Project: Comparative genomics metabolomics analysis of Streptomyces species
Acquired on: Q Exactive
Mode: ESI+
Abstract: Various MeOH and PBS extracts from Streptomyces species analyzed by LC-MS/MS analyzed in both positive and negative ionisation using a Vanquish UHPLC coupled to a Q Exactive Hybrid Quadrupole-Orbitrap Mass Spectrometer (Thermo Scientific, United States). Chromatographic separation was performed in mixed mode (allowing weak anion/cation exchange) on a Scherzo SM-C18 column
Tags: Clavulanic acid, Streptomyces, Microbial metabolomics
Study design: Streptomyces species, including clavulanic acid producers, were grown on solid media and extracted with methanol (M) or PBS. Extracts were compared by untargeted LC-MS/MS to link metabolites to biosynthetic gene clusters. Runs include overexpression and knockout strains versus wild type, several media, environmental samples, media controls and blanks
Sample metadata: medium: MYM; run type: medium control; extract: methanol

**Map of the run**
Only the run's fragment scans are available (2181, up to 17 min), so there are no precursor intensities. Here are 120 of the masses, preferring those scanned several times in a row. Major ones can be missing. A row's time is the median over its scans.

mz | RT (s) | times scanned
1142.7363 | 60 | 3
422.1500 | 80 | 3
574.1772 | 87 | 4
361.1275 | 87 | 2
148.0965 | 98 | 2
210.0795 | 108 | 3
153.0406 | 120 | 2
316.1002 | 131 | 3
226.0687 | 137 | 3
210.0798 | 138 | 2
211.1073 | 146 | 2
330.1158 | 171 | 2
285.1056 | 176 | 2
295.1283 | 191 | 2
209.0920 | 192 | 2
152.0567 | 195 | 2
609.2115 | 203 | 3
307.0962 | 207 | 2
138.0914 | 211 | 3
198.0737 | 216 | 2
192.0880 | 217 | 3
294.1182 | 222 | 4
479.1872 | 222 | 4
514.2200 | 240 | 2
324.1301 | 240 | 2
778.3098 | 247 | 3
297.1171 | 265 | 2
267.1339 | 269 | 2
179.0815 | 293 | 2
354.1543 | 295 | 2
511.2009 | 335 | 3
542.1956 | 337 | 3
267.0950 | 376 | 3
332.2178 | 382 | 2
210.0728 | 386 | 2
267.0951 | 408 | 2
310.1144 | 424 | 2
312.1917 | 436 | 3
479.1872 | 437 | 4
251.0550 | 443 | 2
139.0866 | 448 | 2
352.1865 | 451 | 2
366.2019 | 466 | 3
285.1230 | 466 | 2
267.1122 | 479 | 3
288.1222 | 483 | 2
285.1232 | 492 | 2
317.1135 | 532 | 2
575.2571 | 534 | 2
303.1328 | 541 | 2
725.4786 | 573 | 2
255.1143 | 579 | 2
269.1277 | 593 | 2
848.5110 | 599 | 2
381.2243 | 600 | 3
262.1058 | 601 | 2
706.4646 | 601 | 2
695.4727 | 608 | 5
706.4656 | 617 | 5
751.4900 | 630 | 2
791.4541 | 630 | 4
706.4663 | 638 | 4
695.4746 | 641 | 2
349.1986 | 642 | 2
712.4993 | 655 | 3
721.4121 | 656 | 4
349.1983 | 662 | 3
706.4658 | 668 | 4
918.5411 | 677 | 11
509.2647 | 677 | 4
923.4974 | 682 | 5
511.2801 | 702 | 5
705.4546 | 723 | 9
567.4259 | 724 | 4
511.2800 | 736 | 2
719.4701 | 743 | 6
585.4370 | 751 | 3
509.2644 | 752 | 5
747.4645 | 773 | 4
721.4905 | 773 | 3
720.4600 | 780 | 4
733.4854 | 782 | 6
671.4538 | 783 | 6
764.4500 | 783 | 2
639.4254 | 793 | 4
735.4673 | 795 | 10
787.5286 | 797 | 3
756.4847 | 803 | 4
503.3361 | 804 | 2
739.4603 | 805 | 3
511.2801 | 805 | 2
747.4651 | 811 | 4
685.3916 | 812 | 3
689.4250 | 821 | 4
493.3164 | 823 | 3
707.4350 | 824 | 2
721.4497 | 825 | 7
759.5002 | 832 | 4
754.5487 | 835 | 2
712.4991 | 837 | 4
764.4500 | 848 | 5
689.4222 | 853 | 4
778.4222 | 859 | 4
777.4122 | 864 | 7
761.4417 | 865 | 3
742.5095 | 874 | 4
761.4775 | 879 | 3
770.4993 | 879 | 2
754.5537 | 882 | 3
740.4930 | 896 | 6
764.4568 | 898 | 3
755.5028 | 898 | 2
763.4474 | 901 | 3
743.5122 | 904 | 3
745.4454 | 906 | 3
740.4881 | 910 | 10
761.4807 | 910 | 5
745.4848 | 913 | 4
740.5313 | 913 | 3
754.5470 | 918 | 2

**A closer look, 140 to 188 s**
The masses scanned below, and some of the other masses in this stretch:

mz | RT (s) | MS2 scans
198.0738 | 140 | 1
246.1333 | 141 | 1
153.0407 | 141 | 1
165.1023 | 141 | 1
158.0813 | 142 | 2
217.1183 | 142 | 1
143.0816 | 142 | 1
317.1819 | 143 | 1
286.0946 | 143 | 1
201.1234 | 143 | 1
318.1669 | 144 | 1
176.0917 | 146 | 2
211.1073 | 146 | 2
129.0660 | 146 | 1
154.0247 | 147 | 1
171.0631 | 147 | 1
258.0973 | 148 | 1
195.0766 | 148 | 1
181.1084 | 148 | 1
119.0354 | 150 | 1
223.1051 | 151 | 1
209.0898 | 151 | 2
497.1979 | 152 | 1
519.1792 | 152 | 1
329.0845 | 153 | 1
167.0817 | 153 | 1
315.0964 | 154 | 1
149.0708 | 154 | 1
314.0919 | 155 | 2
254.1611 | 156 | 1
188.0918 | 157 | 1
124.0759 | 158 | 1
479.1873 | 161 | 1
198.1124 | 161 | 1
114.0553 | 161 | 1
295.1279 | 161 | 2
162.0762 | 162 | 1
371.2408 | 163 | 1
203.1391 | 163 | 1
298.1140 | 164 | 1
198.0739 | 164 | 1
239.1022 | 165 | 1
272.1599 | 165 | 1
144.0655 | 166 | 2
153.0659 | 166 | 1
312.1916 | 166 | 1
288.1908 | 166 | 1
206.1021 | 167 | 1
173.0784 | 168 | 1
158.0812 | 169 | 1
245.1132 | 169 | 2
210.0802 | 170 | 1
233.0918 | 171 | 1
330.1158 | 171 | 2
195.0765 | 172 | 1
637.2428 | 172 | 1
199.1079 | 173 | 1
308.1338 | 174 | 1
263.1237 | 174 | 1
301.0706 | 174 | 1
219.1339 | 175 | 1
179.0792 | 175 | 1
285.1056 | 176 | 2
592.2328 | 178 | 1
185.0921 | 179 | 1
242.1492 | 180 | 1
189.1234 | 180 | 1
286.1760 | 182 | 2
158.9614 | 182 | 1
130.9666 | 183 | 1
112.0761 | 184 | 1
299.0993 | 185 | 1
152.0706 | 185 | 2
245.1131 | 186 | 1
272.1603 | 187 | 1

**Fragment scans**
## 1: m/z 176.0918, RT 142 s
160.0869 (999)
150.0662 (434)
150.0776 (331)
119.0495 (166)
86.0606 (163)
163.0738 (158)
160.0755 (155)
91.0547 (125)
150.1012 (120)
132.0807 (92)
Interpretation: C7H14NO4+; most likely C7H13NO4 as [M+H]+. No structure assigned. Some main peaks are unassigned, so the spectrum may be mixed.

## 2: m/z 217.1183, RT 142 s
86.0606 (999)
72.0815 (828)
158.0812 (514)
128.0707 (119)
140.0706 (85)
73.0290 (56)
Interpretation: Assigned product ions: 158.0812 C7H12NO3+, 140.0706 C7H10NO2+, 128.0707 C6H10NO2+, 86.0606 C4H8NO+, 73.0290 C3H5O2+, 72.0815 C4H10N+. C9H17N2O4+; most likely C9H16N2O4 as [M+H]+. No structure assigned. Likely class: Carboxylic acids and derivatives.
Chance of each structure for C9H16N2O4 [M+H]+:
- CC(=O)NCCCC(=O)NC(C)C(=O)O (in silico) 0.16
- other 0.84

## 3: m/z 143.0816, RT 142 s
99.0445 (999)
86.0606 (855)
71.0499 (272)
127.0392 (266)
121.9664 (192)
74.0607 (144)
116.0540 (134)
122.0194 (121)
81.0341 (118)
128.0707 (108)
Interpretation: Fragment formulas: 99.0445 C5H7O2+, 86.0606 C4H8NO+, 71.0499 C4H7O+. Composition C6H11N2O2+; not identified further.

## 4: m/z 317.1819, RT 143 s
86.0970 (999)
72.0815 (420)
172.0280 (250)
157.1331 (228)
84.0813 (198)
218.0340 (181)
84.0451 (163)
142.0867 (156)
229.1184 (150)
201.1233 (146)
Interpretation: Ion formula probably C13H25N4O5+. This spectrum alone may not be enough to confirm it.

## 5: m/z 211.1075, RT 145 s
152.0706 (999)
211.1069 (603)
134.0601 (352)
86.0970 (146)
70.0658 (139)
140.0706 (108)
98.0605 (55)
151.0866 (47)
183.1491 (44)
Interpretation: [M+H]+ of C10H14N2O3; best candidate, uncertain: CC(=O)NCc1c(CO)cnc(C)c1O.
Chance of each structure for C10H14N2O3 [M+H]+:
- CC(=O)NCc1c(CO)cnc(C)c1O 0.61
- CC(=O)NCc1c(C)cc(C)n(O)c1=O 0.04
- other 0.35

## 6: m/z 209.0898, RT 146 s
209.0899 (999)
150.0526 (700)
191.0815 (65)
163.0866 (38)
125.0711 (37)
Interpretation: C8H14N2NaO3+; most likely C8H14N2O3 as [M+Na]+. No structure assigned.
Chance of each structure for C8H14N2O3 [M+Na]+:
- 1-(3-amino-3-oxopropyl)pyrrolidine-2-carboxylic acid, NC(=O)CCN1CCCC1C(=O)O 0.45
- 4-[(4-amino-4-oxobutan-2-yl)amino]but-2-enoic acid, CC(CC(N)=O)NCC=CC(=O)O 0.05
- other 0.50

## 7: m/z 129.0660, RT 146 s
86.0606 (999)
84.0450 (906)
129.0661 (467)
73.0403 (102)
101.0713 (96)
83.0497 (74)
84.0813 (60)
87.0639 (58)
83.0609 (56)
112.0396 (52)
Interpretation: Assigned ions: 86.0606 C4H8NO+, 84.0450 C4H6NO+, 73.0403 C2H5N2O+. Composition C5H9N2O2+; not identified further.
Chance of each structure:
- 5,6-dihydro thymine, CC1CNC(=O)NC1=O as [M+H]+ 0.46
- 2-methyl-2,5-dihydropyrazine-3,6-diol, CC1NC(=O)CNC1=O as [M+H]+ 0.04
- beta-Ureidoisobutyric acid, CC(CNC(N)=O)C(=O)O as [M+H-H2O]+ 0.03
- other 0.47

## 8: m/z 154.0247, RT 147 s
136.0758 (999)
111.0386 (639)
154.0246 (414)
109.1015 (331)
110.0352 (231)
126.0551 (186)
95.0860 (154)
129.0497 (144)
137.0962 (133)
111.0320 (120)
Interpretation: Mass differences fit CO2 to 110.0352. Ion formula probably C5H4N3O3+. This spectrum alone may not be enough to confirm it.

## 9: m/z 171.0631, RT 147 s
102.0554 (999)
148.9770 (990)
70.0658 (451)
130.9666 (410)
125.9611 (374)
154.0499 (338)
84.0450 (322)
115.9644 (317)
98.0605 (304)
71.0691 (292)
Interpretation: Low-mass fragments fit 102.0554 C4H8NO2+, 98.0605 C5H8NO+.

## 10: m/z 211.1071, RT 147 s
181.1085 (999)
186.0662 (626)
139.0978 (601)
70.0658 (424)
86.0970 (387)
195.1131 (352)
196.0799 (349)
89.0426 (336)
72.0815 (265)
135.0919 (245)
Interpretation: Ion formula probably C10H15N2O3+. This scan alone may not settle the call.

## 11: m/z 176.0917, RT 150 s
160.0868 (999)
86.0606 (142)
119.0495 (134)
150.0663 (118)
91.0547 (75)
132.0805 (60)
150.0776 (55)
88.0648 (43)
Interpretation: Ion formula probably C7H14NO4+. Some main peaks are unassigned, so the spectrum may be mixed.

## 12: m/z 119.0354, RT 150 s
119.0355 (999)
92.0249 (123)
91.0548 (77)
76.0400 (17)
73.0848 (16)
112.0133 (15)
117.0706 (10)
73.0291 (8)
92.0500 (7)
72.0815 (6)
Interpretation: Mass differences fit HCN to 92.0249. Ion formula probably C5H3N4+.

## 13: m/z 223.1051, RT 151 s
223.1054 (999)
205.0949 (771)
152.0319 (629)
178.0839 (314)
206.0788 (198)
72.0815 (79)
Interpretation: C9H16N2NaO3+; most likely C9H16N2O3 as [M+Na]+. No structure assigned. Likely class: Carboxylic acids and derivatives.

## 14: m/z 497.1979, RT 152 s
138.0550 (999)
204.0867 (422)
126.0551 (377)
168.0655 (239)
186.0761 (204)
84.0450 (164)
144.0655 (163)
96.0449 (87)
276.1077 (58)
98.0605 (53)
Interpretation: Diagnostic: 204.0867 HexNAc oxonium. (NAG)(NAM)-None, C19H32N2O13, [M+H]+, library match (level 2). SMILES CC(=O)NC1C(OC2C(CO)OC(O)C(NC(C)=O)C2OC(C)C(=O)O)OC(CO)C(O)C1O. (Organic oxygen compounds > Organooxygen compounds)

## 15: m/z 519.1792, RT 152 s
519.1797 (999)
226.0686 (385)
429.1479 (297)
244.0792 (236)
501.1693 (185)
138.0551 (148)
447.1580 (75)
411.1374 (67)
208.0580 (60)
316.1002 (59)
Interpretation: Appears at about the same time as scan 14, and the two masses fit one molecule, C19H32N2O13, as [M+H]+ there and [M+Na]+ here. Mass differences fit H2O to 501.1693, C8H13NO5 to 316.1002. Fragments: 429.1479 C16H26N2NaO10+, 226.0686 C8H13NNaO5+. Likely (NAG)(NAM)-None, CC(=O)NC1C(OC2C(CO)OC(O)C(NC(C)=O)C2OC(C)C(=O)O)OC(CO)C(O)C1O (C19H32N2O13, [M+Na]+). Likely class: Organooxygen compounds.
Chance of each structure for C19H32N2O13 [M+Na]+:
- (NAG)(NAM)-None, CC(=O)NC1C(OC2C(CO)OC(O)C(NC(C)=O)C2OC(C)C(=O)O)OC(CO)C(O)C1O 0.74
- CC(=O)NC(C=O)C(OC(C)C(=O)O)C(OC1OC(CO)C(O)C(O)C1NC(C)=O)C(O)CO 0.10
- beta-MurNAc-(1->4)-GlcpNAc, CC(=O)NC1C(O)OC(CO)C(OC2OC(CO)C(O)C(OC(C)C(=O)O)C2NC(C)=O)C1O 0.03
- other 0.13

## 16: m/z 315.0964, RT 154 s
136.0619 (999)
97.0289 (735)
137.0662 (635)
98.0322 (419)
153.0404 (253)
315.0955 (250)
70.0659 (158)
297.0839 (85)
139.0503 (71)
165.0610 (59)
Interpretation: Low-mass fragments fit 139.0503 C6H7N2O2+, 136.0619 C5H6N5+, 97.0289 C5H5O2+. Commonly read as 136.0619 (protonated adenine), though other structures fit.

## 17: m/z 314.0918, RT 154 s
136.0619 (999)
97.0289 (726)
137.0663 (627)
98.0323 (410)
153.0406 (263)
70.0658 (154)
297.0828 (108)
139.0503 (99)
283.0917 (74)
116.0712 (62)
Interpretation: [M+H]+ of C11H15N5O4S; a weak lead is 5'-Deoxy-5'-(methylsulfinyl)adenosine, C[S+]([O-])CC1OC(n2cnc3c(N)ncnc32)C(O)C1O or something close to it. Likely class: 5'-deoxyribonucleosides.
Chance of each structure for C11H15N5O4S [M+H]+:
- 5'-Deoxy-5'-(methylsulfinyl)adenosine, C[S+]([O-])CC1OC(n2cnc3c(N)ncnc32)C(O)C1O 0.35
- other 0.65

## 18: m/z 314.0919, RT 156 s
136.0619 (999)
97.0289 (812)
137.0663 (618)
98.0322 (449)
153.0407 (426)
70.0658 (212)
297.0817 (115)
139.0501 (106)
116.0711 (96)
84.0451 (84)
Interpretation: Peaks explained: 153.0407 C5H5N4O2+, 136.0619 C5H6N5+, 97.0289 C5H5O2+. [M+H]+ of C11H15N5O4S; a weak lead is 5'-Deoxy-5'-(methylsulfinyl)adenosine, C[S+]([O-])CC1OC(n2cnc3c(N)ncnc32)C(O)C1O or something close to it. Likely class: 5'-deoxyribonucleosides.
Chance of each structure for C11H15N5O4S [M+H]+:
- 5'-Deoxy-5'-(methylsulfinyl)adenosine, C[S+]([O-])CC1OC(n2cnc3c(N)ncnc32)C(O)C1O 0.35
- other 0.65

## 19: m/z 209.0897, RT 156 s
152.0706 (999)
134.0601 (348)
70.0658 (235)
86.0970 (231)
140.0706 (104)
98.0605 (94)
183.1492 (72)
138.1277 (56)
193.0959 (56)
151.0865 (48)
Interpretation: Composition C8H14N2NaO3+; not identified further. Another ion of the same compound would help confirm this.

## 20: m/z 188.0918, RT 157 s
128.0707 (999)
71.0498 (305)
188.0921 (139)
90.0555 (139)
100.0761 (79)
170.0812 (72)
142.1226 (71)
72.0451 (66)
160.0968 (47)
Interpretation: Mass differences fit C2H4O2 to 128.0707. Assigned ions: 128.0707 C6H10NO2+, 100.0761 C5H10NO+, 90.0555 C3H8NO2+, 71.0498 C4H7O+. C8H14NO4+; most likely C8H13NO4 as [M+H]+. No structure assigned.

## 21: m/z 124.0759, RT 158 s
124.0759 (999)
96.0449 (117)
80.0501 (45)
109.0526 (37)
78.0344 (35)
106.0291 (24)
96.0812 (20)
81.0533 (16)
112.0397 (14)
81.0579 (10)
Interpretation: Mass differences fit CO to 96.0812, C2H4 to 96.0449, C2H6O to 78.0344. C7H10NO+; most likely C7H9NO as [M+H]+. No structure assigned.

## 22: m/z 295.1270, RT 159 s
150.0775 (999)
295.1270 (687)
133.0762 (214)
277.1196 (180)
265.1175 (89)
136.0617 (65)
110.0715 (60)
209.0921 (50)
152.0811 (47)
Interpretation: Low-mass fragments fit 150.0775 C6H8N5+, 136.0617 C5H6N5+, 133.0762 C8H9N2+, 110.0715 C5H8N3+.

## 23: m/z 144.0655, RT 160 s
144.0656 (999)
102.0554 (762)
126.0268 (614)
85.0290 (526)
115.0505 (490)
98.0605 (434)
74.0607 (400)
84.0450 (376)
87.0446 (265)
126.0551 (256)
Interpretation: Mass differences fit H2O to 126.0551, C2H2O to 102.0554, CH2O2 to 98.0605, C2H4O2 to 84.0450. C6H10NO3+; most likely C6H9NO3 as [M+H]+. No structure assigned.

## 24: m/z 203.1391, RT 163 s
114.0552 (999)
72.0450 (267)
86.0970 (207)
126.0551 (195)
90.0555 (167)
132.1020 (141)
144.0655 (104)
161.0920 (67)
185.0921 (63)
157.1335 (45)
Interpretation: C9H19N2O3+; most likely C9H18N2O3 as [M+H]+. No structure assigned.

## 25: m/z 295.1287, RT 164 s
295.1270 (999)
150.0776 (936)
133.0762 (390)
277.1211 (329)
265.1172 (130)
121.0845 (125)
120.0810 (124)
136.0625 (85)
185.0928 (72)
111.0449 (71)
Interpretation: Mass differences fit C6H10O5 to 133.0762. Low-mass fragments fit 150.0776 C6H8N5+, 136.0625 C5H6N5+, 133.0762 C8H9N2+, 120.0810 C8H10N+.

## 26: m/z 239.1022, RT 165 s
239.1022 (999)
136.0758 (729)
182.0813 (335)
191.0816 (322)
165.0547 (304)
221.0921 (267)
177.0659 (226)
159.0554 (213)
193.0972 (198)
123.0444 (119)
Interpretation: C11H14N2O4, [M+H]+: Gly-Tyr or an isomer (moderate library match). NCC(O)=NC(Cc1ccc(O)cc1)C(=O)O. Class: Organic acids and derivatives > Carboxylic acids and derivatives.

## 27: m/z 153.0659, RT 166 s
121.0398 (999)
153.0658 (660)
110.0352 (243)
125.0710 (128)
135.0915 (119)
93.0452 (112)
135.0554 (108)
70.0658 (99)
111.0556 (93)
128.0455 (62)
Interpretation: Fragments: 125.0710 C6H9N2O+, 121.0398 C6H5N2O+. C7H9N2O2+; most likely C7H8N2O2 as [M+H]+. No structure assigned.

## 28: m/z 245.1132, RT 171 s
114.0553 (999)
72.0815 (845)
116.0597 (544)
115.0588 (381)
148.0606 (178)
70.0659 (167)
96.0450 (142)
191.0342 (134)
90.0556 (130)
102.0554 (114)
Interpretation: Ion formula probably C10H17N2O5+.
Chance of each structure for C10H16N2O5 [M+H]+:
- Prolylglutamic acid, O=C(O)CCC(NC(=O)C1CCCN1)C(=O)O 0.20
- other 0.80

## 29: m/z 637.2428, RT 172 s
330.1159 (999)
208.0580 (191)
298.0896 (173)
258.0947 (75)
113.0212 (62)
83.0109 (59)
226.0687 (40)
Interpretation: Fragments: 330.1159 C12H21NNaO8+, 298.0896 C11H17NNaO7+, 258.0947 C9H17NNaO6+, 208.0580 C8H11NNaO4+. Composition C24H42N2NaO16+; not identified further. Likely class: Organooxygen compounds.

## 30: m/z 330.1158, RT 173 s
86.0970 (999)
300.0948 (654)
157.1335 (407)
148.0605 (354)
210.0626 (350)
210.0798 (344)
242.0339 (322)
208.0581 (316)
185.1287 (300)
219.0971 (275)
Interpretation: Composition C12H21NNaO8+; not identified further. This scan alone may not settle the call.

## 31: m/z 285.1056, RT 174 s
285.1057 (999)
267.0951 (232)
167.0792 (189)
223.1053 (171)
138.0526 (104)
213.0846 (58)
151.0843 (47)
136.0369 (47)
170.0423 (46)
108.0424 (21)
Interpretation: Mass differences fit H2O to 267.0951. Peaks explained: 267.0951 C10H16N2NaO5+, 223.1053 C9H16N2NaO3+, 167.0792 C6H12N2NaO2+, 138.0526 C5H9NNaO2+. C10H18N2NaO6+; most likely C10H18N2O6 as [M+Na]+. No structure assigned. Likely class: Carboxylic acids and derivatives.

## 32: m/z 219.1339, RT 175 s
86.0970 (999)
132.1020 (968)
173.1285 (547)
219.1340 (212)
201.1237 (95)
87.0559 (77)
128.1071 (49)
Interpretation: C9H19N2O4+; most likely C9H18N2O4 as [M+H]+. No structure assigned. Likely class: Carboxylic acids and derivatives.

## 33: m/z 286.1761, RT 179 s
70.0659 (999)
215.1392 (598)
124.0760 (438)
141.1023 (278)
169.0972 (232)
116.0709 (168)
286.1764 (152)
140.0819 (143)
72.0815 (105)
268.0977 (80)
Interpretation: Fragment formulas: 215.1392 C10H19N2O3+, 141.1023 C7H13N2O+, 124.0760 C7H10NO+, 70.0659 C4H8N+. [M+H]+ of C13H23N3O4; a weak lead is Ala-Pro-Val, CC(N)C(=O)N1CCCC1C(=O)NC(C(=O)O)C(C)C or something close to it.

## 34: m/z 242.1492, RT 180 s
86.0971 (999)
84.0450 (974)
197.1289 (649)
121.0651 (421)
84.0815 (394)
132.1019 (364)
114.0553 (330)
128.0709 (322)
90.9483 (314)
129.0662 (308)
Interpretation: Mass differences fit CH3NO to 197.1289. Low-mass fragments fit 132.1019 C6H14NO2+, 121.0651 C8H9O+, 114.0553 C5H8NO2+, 86.0971 C5H12N+, 84.0450 C4H6NO+. Commonly read as 86.0971 (leucine or isoleucine immonium), 84.0450 (glutamate or glutamine fragment), though other structures fit. Formula candidates: C11H20N3O3+ 0.72. If right, neutral C11H19N3O3, [M+H]+.

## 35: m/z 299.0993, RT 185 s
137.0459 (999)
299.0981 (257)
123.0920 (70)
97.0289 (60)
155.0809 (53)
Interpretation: Mass differences fit C6H10O5 to 137.0459. Low-mass fragments fit 137.0459 C5H5N4O+, 123.0920 C7H11N2+, 97.0289 C5H5O2+. Formula candidates: C12H19N4OS2+ 0.09.

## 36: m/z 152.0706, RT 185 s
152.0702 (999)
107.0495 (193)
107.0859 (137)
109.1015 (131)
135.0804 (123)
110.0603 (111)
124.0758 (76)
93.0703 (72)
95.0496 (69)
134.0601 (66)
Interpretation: Mass differences fit H2O to 134.0601, CO to 124.0758, C2H2O to 110.0603, CH3NO to 107.0495. C8H10NO2+; most likely C8H9NO2 as [M+H]+. No structure assigned.

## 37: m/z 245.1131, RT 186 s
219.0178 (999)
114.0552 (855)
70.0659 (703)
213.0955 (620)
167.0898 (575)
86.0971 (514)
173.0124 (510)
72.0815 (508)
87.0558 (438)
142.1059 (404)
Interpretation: Ion formula probably C10H17N2O5+. This scan alone may not settle the call.

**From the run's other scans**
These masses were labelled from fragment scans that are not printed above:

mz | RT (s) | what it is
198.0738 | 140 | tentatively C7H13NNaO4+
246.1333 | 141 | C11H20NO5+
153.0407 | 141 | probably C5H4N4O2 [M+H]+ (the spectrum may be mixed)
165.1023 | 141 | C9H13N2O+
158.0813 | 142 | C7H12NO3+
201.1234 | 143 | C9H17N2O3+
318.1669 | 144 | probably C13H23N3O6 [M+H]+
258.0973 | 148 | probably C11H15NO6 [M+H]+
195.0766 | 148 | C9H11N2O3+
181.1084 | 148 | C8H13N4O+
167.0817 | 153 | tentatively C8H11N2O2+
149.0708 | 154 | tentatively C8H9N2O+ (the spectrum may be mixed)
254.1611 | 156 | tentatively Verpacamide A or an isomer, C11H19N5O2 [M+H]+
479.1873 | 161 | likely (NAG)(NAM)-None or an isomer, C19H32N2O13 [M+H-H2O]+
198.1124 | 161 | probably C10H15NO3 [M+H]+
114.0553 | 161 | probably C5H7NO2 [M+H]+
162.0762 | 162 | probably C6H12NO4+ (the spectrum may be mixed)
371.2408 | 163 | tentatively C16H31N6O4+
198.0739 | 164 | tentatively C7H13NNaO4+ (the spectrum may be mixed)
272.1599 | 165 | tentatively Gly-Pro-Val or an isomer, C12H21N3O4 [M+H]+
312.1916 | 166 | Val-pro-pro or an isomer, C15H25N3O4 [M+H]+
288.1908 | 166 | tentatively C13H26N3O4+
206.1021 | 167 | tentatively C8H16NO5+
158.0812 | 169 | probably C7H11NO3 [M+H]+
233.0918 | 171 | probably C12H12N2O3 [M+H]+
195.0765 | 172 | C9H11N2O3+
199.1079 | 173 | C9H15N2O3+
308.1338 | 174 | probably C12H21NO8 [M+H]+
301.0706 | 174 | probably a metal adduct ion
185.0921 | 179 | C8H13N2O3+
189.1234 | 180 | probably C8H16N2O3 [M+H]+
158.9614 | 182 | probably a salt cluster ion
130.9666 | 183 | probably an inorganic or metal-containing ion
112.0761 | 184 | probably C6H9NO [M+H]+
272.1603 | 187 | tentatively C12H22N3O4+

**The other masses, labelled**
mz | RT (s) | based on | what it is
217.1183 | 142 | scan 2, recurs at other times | probably C9H16N2O4 [M+H]+ (perhaps background, or a peak's tail)
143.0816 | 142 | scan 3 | C6H11N2O2+
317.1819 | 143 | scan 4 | tentatively C13H25N4O5+
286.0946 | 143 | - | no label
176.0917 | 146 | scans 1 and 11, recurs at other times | probably C7H13NO4 [M+H]+ (the spectrum may be mixed) (perhaps background, or a peak's tail)
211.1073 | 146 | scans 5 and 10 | tentatively CC(=O)NCc1c(CO)cnc(C)c1O, C10H14N2O3 [M+H]+
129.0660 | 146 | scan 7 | C5H9N2O2+
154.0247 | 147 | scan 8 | tentatively C5H4N3O3+
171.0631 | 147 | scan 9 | no label
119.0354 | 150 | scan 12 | tentatively C5H3N4+
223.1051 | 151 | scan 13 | probably C9H16N2O3 [M+Na]+
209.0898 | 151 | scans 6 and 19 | probably C8H14N2O3 [M+Na]+
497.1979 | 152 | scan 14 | putatively (NAG)(NAM)-None, C19H32N2O13 [M+H]+
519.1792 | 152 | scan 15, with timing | probably [M+Na]+ of the molecule that gives 497.1979 (putatively (NAG)(NAM)-None)
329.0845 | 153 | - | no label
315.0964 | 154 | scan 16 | no label
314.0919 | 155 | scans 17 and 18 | tentatively 5'-Deoxy-5'-(methylsulfinyl)adenosine or an isomer, C11H15N5O4S [M+H]+
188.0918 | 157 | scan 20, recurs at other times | probably C8H13NO4 [M+H]+ (perhaps background, or a peak's tail)
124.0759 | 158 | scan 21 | probably C7H9NO [M+H]+
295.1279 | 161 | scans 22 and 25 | no label
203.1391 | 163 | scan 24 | probably C9H18N2O3 [M+H]+
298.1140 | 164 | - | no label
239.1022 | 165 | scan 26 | tentatively Gly-Tyr or an isomer, C11H14N2O4 [M+H]+
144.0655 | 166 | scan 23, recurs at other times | probably C6H9NO3 [M+H]+ (perhaps background, or a peak's tail)
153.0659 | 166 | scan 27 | probably C7H8N2O2 [M+H]+
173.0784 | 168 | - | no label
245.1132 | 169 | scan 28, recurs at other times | tentatively C10H17N2O5+ (perhaps background, or a peak's tail)
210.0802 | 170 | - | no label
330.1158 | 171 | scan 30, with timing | probably [M+Na]+ of the molecule that gives 308.1338 (C12H21NO8)
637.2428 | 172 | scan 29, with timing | probably [2M+Na]+ of the molecule that gives 308.1338 (C12H21NO8)
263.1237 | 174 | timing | probably [M+H]+ of the molecule that gives 285.1056 (C10H18N2O6)
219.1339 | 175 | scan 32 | probably C9H18N2O4 [M+H]+
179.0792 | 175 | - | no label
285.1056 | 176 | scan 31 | probably C10H18N2O6 [M+Na]+
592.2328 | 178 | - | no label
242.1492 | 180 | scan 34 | no label
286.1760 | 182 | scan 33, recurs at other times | tentatively Ala-Pro-Val or an isomer, C13H23N3O4 [M+H]+ (perhaps background, or a peak's tail)
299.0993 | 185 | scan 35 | no label
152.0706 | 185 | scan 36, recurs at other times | probably C8H9NO2 [M+H]+ (perhaps background, or a peak's tail)
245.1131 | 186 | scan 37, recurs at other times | tentatively C10H17N2O5+ (perhaps background, or a peak's tail)

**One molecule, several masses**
- At 152 s, 2 masses probably come from one molecule, putatively (NAG)(NAM)-None (C19H32N2O13): 497.1979 [M+H]+ and 519.1792 [M+Na]+.
- At 174 s, 3 masses probably come from one molecule, C12H21NO8: 308.1338 [M+H]+, 330.1158 [M+Na]+ and 637.2428 [2M+Na]+.
- At 176 s, 2 masses probably come from one molecule, C10H18N2O6: 285.1056 [M+Na]+ and 263.1237 [M+H]+.